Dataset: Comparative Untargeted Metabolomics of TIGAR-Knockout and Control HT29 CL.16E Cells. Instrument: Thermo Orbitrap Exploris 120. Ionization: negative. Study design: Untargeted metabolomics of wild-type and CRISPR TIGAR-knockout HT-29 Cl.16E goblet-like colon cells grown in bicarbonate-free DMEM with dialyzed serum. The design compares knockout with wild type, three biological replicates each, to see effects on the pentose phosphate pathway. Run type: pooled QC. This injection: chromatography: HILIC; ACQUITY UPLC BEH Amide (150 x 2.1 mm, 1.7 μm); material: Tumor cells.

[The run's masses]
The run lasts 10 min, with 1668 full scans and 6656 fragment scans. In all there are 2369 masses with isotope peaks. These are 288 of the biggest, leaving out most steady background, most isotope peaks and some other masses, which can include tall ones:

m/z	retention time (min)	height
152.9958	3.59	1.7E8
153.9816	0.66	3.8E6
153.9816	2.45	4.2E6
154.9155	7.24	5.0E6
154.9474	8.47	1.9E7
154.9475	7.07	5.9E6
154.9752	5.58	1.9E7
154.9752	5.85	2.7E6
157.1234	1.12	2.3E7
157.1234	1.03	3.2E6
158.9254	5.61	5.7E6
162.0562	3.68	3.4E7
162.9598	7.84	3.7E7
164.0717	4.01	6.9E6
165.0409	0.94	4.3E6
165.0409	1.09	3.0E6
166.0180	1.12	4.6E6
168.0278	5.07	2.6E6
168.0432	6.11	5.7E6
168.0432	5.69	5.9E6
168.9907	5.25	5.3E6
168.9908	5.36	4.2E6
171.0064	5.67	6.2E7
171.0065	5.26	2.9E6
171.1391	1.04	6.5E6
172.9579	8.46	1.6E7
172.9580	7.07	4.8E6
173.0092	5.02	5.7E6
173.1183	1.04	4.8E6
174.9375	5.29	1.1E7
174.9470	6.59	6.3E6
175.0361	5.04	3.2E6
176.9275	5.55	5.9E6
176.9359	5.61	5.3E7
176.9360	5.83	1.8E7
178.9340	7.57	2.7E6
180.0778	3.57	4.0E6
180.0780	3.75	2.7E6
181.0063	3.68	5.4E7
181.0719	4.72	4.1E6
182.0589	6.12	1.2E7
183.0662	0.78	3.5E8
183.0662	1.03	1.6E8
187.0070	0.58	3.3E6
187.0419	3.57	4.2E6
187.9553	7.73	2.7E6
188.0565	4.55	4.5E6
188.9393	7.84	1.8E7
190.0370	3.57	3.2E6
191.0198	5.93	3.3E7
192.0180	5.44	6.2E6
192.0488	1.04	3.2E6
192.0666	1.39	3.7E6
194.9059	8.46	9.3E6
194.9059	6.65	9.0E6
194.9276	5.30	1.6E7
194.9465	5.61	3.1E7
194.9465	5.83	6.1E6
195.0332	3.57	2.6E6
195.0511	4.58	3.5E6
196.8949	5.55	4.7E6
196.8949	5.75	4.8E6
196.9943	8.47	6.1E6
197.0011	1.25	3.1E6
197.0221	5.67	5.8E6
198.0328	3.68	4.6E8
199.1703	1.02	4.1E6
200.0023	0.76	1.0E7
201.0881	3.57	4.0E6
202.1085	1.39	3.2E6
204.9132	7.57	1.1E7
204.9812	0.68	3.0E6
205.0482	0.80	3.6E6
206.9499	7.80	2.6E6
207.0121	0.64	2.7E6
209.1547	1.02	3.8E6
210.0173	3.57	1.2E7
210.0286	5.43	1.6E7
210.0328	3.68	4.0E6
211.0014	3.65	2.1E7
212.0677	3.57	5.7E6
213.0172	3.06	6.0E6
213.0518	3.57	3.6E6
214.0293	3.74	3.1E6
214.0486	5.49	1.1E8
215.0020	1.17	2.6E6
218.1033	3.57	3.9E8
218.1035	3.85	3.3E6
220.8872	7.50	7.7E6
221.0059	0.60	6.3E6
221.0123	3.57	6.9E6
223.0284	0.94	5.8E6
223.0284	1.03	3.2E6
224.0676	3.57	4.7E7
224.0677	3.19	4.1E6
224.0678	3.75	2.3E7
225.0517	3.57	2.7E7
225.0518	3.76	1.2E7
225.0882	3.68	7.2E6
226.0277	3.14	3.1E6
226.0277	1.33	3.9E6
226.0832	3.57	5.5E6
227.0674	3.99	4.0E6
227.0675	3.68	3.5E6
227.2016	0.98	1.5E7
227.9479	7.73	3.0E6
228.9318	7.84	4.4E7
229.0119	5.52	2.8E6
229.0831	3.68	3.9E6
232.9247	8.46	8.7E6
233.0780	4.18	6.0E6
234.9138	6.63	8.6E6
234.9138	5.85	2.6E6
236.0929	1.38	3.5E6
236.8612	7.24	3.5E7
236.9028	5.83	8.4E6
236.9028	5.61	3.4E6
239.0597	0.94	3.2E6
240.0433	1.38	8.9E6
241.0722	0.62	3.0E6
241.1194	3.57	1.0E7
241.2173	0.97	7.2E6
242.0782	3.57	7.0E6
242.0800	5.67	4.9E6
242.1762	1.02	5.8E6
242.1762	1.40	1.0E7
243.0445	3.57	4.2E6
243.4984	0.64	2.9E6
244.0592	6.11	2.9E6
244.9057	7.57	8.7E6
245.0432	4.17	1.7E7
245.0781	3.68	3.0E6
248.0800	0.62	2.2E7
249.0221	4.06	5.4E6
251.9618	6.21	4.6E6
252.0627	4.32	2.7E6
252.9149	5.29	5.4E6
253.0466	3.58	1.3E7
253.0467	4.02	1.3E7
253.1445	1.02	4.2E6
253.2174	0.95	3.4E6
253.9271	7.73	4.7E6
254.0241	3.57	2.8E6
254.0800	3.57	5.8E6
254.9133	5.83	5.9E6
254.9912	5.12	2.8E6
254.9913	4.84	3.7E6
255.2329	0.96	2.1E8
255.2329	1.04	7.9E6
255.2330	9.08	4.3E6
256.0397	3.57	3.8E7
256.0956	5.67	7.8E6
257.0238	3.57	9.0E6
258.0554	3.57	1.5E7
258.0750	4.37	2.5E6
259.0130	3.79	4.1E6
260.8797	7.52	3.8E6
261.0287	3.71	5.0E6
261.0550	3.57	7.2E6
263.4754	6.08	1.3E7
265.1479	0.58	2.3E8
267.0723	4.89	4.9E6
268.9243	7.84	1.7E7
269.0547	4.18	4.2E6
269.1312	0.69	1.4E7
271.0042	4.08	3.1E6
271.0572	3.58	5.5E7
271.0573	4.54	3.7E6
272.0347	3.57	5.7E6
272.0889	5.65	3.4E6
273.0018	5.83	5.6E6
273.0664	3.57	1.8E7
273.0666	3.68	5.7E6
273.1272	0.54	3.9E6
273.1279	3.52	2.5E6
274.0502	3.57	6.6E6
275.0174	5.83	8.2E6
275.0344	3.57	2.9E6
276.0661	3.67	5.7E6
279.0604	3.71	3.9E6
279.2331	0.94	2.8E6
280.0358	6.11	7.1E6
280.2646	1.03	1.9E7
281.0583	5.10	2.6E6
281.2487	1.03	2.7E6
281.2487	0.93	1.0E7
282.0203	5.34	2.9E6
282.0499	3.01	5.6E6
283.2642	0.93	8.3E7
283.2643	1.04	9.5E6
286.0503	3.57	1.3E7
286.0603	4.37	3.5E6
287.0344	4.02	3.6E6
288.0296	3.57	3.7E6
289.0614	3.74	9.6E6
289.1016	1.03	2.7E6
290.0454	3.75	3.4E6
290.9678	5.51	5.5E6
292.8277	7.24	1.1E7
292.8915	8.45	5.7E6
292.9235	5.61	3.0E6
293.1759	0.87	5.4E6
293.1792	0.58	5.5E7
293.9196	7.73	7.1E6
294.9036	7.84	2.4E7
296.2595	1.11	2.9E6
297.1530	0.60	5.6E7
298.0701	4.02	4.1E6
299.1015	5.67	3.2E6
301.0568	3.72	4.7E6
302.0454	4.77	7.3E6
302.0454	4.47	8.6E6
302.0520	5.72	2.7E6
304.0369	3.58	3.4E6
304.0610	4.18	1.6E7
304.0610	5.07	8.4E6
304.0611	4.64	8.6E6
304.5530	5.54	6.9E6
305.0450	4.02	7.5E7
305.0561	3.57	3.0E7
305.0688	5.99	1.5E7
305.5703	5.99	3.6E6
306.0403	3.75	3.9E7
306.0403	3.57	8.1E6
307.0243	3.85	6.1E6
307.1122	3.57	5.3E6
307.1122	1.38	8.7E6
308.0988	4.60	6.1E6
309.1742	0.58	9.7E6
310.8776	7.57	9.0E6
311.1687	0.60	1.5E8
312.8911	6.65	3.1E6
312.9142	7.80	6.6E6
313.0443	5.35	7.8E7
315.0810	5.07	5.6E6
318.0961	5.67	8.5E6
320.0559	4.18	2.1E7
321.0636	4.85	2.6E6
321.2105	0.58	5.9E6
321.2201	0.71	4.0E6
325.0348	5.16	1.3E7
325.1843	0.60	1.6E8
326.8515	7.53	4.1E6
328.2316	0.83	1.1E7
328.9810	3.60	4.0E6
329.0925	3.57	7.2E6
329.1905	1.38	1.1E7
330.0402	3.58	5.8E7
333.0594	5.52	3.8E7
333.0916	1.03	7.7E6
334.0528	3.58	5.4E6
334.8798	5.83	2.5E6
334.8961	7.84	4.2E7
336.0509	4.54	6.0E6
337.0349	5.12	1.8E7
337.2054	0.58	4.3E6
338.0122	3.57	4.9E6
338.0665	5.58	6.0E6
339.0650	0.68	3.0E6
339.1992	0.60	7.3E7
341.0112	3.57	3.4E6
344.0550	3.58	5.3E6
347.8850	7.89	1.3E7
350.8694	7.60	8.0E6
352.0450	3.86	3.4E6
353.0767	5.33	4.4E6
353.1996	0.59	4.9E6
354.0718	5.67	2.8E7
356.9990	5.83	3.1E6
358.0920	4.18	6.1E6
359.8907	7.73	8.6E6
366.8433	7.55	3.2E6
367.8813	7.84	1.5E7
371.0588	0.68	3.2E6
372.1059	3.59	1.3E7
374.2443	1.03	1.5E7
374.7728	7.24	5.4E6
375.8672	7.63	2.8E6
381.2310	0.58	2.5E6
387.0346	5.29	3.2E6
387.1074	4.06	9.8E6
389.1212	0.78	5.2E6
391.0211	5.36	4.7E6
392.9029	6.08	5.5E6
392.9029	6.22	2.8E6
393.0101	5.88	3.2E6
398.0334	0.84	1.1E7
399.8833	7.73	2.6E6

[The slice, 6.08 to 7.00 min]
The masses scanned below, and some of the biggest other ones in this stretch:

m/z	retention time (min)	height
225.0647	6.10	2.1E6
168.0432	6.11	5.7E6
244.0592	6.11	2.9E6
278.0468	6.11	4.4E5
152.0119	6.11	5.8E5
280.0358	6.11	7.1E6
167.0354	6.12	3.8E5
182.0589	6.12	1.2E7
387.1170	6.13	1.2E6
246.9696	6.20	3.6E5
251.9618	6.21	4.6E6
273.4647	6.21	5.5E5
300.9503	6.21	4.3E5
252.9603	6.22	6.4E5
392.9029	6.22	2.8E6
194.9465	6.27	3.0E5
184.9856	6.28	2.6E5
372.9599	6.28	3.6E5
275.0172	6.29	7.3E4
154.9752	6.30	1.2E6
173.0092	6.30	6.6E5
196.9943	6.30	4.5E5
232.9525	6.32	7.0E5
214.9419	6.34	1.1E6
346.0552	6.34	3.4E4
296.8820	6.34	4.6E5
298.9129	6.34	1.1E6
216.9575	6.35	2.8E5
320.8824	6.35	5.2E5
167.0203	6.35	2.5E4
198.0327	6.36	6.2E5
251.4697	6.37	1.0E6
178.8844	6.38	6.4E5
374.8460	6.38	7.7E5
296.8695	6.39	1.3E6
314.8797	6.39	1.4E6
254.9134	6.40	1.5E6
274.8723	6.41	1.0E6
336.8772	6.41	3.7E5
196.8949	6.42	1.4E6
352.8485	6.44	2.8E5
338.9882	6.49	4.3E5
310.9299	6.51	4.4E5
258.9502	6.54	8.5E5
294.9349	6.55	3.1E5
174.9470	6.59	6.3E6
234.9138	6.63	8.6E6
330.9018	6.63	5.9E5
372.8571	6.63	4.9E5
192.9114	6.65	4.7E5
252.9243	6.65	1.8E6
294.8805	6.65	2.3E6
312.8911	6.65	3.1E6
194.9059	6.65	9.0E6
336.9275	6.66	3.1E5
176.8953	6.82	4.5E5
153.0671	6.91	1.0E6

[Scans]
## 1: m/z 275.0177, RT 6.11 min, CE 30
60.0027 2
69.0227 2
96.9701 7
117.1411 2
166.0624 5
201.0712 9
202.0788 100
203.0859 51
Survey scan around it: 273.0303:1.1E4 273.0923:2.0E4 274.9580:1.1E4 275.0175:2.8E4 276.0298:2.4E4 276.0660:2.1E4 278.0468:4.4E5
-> Ion formula C6H12O10P-; adduct and structure open. Some main peaks are unassigned, so the spectrum may be mixed.

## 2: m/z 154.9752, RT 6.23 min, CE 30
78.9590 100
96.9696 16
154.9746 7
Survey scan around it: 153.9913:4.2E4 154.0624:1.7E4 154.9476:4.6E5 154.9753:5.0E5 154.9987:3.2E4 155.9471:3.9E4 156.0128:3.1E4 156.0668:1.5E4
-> [M-H]- of C2H5O6P, probably 2-Phosphoglycolic Acid, O=C(O)COP(=O)(O)O. Class: Organic phosphoric acids and derivatives. The spectrum may be mixed.
Ranked candidates for C2H5O6P [M-H]-:
  2-Phosphoglycolic Acid, O=C(O)COP(=O)(O)O (82%)
  none of these (18%)

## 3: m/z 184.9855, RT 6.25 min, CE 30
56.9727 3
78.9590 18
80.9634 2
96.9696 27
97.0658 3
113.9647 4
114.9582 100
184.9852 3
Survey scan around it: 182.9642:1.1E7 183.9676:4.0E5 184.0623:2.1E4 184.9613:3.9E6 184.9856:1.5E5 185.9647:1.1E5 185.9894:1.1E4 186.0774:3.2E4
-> Ion formula C3H6O7P-; adduct and structure open. Another ion of the same compound would help confirm this. The spectrum may be mixed.

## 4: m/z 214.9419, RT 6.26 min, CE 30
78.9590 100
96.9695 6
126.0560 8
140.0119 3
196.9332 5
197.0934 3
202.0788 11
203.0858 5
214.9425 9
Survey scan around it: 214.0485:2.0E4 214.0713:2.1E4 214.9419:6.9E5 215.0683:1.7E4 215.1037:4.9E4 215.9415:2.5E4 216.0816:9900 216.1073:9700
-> Tentative formulas, best first: C3H4O7PS- 0.11.

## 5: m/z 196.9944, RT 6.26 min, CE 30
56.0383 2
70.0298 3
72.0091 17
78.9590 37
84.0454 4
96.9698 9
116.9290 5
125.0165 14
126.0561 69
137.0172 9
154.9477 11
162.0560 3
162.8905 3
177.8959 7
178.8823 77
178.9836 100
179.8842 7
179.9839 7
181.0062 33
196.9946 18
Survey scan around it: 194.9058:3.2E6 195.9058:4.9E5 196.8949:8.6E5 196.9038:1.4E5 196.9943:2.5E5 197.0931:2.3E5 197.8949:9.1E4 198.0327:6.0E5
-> Neutral losses: H2O to 178.9836. The spectrum may be mixed.

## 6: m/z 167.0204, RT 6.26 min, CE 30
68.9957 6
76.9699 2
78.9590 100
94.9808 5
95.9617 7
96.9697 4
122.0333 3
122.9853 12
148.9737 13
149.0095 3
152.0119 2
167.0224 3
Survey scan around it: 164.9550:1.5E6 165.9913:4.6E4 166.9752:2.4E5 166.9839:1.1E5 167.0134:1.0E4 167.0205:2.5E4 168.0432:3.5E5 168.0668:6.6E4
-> Reads as inorganic or metal-containing ion. The spectrum may be mixed.

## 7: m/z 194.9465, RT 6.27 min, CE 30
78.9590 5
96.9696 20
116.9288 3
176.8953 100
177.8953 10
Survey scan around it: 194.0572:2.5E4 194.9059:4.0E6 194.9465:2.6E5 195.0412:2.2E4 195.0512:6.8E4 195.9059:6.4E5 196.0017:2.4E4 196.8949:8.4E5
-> Reads as inorganic or metal-containing ion. The spectrum may be mixed.

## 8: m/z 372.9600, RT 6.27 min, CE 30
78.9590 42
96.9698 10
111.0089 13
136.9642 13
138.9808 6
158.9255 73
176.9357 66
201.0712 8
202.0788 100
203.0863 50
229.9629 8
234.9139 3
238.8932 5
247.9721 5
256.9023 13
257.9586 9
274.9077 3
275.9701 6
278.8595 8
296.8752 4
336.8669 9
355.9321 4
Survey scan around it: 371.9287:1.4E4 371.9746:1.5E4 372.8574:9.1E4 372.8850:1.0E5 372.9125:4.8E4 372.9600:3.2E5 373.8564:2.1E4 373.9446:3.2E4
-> Reads as inorganic or metal-containing ion.

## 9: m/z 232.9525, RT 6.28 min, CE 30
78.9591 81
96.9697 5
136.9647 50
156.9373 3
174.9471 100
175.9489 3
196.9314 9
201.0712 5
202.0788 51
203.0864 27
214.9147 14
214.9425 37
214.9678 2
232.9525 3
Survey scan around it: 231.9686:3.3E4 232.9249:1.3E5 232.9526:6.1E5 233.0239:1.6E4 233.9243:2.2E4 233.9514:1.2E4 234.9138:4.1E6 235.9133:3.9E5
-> Reads as inorganic or metal-containing ion.

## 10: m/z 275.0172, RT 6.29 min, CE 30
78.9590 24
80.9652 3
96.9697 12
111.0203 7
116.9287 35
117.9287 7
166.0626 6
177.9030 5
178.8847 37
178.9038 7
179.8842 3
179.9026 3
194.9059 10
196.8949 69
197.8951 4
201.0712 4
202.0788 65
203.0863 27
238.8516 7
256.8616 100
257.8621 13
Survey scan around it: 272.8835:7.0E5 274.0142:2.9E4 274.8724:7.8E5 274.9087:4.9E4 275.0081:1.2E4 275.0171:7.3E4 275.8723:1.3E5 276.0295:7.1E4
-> Ion formula C6H12O10P-; adduct and structure open. Some main peaks are unassigned, so the spectrum may be mixed. The spectrum may be mixed.

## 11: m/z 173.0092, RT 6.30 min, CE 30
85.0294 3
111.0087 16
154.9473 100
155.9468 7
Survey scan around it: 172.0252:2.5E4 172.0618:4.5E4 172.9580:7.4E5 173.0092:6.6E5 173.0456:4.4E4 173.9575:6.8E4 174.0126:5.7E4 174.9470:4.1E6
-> Ion formula C6H5O6-; adduct and structure open. A better scan would help confirm this. Some main peaks are unassigned, so the spectrum may be mixed. The spectrum may be mixed.

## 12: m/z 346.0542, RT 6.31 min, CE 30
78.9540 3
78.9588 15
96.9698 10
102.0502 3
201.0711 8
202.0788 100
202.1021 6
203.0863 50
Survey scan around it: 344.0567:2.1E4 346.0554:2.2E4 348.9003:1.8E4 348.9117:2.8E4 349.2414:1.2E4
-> Tentative formulas, best first: C20H12NO3S- 0.32.

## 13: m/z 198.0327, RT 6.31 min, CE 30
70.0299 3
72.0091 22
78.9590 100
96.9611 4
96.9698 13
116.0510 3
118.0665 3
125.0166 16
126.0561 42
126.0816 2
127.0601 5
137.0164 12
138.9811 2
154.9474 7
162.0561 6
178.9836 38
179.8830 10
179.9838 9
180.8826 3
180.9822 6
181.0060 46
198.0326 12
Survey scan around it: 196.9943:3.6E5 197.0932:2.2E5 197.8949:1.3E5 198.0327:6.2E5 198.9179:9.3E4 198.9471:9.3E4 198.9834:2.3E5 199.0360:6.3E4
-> Neutral losses: NH3 to 181.0060. [M-H]- of C9H10ClNO2; best candidate, uncertain: 2-Chloro-phenylalanine, NC(Cc1ccccc1Cl)C(=O)O. Class: Carboxylic acids and derivatives.
Ranked candidates for C9H10ClNO2 [M-H]-:
  2-Chloro-phenylalanine, NC(Cc1ccccc1Cl)C(=O)O (67%)
  3-chloro-phenylalanine, NC(Cc1cccc(Cl)c1)C(=O)O (4%)
  Fenclonine, NC(Cc1ccc(Cl)cc1)C(=O)O (4%)
  none of these (25%)

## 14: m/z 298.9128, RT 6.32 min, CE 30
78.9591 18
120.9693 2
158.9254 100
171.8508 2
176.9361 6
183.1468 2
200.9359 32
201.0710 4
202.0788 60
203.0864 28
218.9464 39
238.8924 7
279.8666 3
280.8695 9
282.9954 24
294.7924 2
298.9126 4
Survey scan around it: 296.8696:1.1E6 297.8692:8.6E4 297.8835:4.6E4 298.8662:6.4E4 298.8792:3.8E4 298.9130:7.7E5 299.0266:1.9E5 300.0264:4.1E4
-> Neutral losses: HPO3 to 218.9464, H3PO4 to 200.9359.

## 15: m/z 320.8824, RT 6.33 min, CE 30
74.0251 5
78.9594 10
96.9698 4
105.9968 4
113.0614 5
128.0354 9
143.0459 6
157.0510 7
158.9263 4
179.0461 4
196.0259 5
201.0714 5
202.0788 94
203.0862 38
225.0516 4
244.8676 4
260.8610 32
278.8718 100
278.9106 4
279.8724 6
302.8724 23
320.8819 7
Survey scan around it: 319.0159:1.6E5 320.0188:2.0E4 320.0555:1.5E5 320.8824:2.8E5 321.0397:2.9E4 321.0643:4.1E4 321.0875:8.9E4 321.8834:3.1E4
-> Neutral losses: H2O to 302.8724, C2H2O to 278.8718, C2H4O2 to 260.8610.

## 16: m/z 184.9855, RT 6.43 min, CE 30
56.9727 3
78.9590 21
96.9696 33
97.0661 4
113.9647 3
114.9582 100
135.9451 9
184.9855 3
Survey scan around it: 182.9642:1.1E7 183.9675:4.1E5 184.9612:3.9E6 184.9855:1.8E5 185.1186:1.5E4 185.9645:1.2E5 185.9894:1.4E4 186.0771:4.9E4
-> Ion formula C3H6O7P-; adduct and structure open. Another ion of the same compound would help confirm this. The spectrum may be mixed.

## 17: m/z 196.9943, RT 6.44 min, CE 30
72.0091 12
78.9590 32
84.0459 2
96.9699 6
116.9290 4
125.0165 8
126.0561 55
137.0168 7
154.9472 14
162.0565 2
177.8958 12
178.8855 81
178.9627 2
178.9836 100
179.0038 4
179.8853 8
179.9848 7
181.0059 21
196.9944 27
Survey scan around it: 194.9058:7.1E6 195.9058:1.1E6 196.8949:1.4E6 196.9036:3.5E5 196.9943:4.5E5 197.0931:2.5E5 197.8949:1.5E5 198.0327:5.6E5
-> Neutral losses: H2O to 178.9836. The spectrum may be mixed.

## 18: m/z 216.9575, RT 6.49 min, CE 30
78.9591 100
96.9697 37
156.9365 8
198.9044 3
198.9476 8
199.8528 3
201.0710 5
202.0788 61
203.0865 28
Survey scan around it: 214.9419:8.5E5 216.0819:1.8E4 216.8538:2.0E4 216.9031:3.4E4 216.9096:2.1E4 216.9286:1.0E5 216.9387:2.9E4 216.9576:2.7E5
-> Reads as inorganic or metal-containing ion.

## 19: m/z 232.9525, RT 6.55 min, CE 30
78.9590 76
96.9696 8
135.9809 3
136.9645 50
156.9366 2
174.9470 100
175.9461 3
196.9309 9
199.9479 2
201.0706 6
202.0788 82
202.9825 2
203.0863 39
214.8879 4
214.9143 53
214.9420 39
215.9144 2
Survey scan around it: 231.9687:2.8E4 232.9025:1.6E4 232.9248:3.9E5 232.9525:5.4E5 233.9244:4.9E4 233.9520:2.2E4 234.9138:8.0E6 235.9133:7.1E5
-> Reads as inorganic or metal-containing ion.

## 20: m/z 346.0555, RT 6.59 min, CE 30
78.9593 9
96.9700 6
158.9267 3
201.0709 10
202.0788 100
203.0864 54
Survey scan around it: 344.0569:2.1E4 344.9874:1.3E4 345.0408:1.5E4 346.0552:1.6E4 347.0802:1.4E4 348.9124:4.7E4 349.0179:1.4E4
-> Best ion formula, uncertain: C10H13N5O7P-. Some main peaks are unassigned, so the spectrum may be mixed.

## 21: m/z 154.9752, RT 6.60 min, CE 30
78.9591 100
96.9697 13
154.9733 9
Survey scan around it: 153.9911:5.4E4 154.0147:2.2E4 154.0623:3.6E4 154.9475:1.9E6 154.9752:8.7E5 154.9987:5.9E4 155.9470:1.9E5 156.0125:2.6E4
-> [M-H]- of C2H5O6P, probably 2-Phosphoglycolic Acid, O=C(O)COP(=O)(O)O. Class: Organic phosphoric acids and derivatives. The spectrum may be mixed.
Ranked candidates for C2H5O6P [M-H]-:
  2-Phosphoglycolic Acid, O=C(O)COP(=O)(O)O (82%)
  none of these (18%)

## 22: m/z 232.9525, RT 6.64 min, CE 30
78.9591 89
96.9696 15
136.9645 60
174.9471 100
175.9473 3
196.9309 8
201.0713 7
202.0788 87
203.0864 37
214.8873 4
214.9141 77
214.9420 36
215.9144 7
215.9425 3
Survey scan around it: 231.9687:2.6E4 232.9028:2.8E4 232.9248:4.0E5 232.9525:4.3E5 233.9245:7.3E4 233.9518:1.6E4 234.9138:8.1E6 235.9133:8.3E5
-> Reads as inorganic or metal-containing ion. The spectrum may be mixed.

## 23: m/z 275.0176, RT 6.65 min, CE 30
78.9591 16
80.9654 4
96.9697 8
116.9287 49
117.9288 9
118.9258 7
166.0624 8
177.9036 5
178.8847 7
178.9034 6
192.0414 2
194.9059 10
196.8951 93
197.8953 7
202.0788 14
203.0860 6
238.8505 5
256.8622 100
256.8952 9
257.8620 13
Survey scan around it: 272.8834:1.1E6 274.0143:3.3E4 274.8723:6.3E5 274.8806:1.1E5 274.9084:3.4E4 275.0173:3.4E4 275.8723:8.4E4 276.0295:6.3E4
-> Ion formula C6H12O10P-; adduct and structure open. Some main peaks are unassigned, so the spectrum may be mixed. The spectrum may be mixed.

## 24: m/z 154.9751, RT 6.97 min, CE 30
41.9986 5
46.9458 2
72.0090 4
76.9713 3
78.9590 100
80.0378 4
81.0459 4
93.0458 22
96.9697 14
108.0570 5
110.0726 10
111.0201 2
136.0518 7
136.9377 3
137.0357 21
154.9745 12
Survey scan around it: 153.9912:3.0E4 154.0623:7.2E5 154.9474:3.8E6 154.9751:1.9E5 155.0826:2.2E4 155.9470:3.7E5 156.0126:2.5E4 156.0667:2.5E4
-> No annotation. The spectrum may be mixed.

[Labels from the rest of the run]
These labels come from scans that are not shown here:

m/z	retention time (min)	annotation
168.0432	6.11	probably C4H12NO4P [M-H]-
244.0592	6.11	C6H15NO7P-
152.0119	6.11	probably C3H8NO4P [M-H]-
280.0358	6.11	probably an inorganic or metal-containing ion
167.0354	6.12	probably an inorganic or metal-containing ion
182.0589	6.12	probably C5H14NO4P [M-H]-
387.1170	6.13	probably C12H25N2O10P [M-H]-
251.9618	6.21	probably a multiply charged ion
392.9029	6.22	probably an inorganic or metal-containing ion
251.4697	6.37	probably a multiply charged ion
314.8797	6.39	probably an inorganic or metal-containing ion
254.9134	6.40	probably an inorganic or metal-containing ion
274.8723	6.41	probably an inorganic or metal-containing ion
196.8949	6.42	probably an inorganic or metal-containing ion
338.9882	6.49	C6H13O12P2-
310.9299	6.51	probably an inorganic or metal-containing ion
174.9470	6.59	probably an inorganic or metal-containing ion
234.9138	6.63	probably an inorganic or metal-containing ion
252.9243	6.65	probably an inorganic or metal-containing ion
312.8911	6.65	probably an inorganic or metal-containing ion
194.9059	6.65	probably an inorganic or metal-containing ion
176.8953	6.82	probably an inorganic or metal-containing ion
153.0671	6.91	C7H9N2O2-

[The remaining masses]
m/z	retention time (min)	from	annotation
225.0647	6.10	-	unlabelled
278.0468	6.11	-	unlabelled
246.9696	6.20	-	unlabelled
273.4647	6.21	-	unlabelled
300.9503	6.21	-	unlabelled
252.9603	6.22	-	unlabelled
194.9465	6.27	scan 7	probably an inorganic or metal-containing ion
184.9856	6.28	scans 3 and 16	probably C3H6O7P- (the spectrum may be mixed)
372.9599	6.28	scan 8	probably an inorganic or metal-containing ion
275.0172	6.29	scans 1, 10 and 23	probably C6H12O10P- (the spectrum may be mixed)
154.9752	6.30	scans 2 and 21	likely 2-Phosphoglycolic Acid, C2H5O6P [M-H]- (the spectrum may be mixed)
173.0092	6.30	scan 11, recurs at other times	probably C6H5O6- (the spectrum may be mixed) (perhaps background, or a peak's tail)
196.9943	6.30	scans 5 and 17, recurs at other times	unlabelled (perhaps background, or a peak's tail)
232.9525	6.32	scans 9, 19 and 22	probably an inorganic or metal-containing ion
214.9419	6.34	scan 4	unlabelled
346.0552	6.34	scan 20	tentatively C10H13N5O7P- (the spectrum may be mixed)
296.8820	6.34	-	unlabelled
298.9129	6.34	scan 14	unlabelled
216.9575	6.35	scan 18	probably an inorganic or metal-containing ion
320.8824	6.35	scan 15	unlabelled
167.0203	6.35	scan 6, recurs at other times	probably an inorganic or metal-containing ion (perhaps background, or a peak's tail)
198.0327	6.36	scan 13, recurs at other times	tentatively 2-Chloro-phenylalanine, C9H10ClNO2 [M-H]-, often an added standard (perhaps background, or a peak's tail)
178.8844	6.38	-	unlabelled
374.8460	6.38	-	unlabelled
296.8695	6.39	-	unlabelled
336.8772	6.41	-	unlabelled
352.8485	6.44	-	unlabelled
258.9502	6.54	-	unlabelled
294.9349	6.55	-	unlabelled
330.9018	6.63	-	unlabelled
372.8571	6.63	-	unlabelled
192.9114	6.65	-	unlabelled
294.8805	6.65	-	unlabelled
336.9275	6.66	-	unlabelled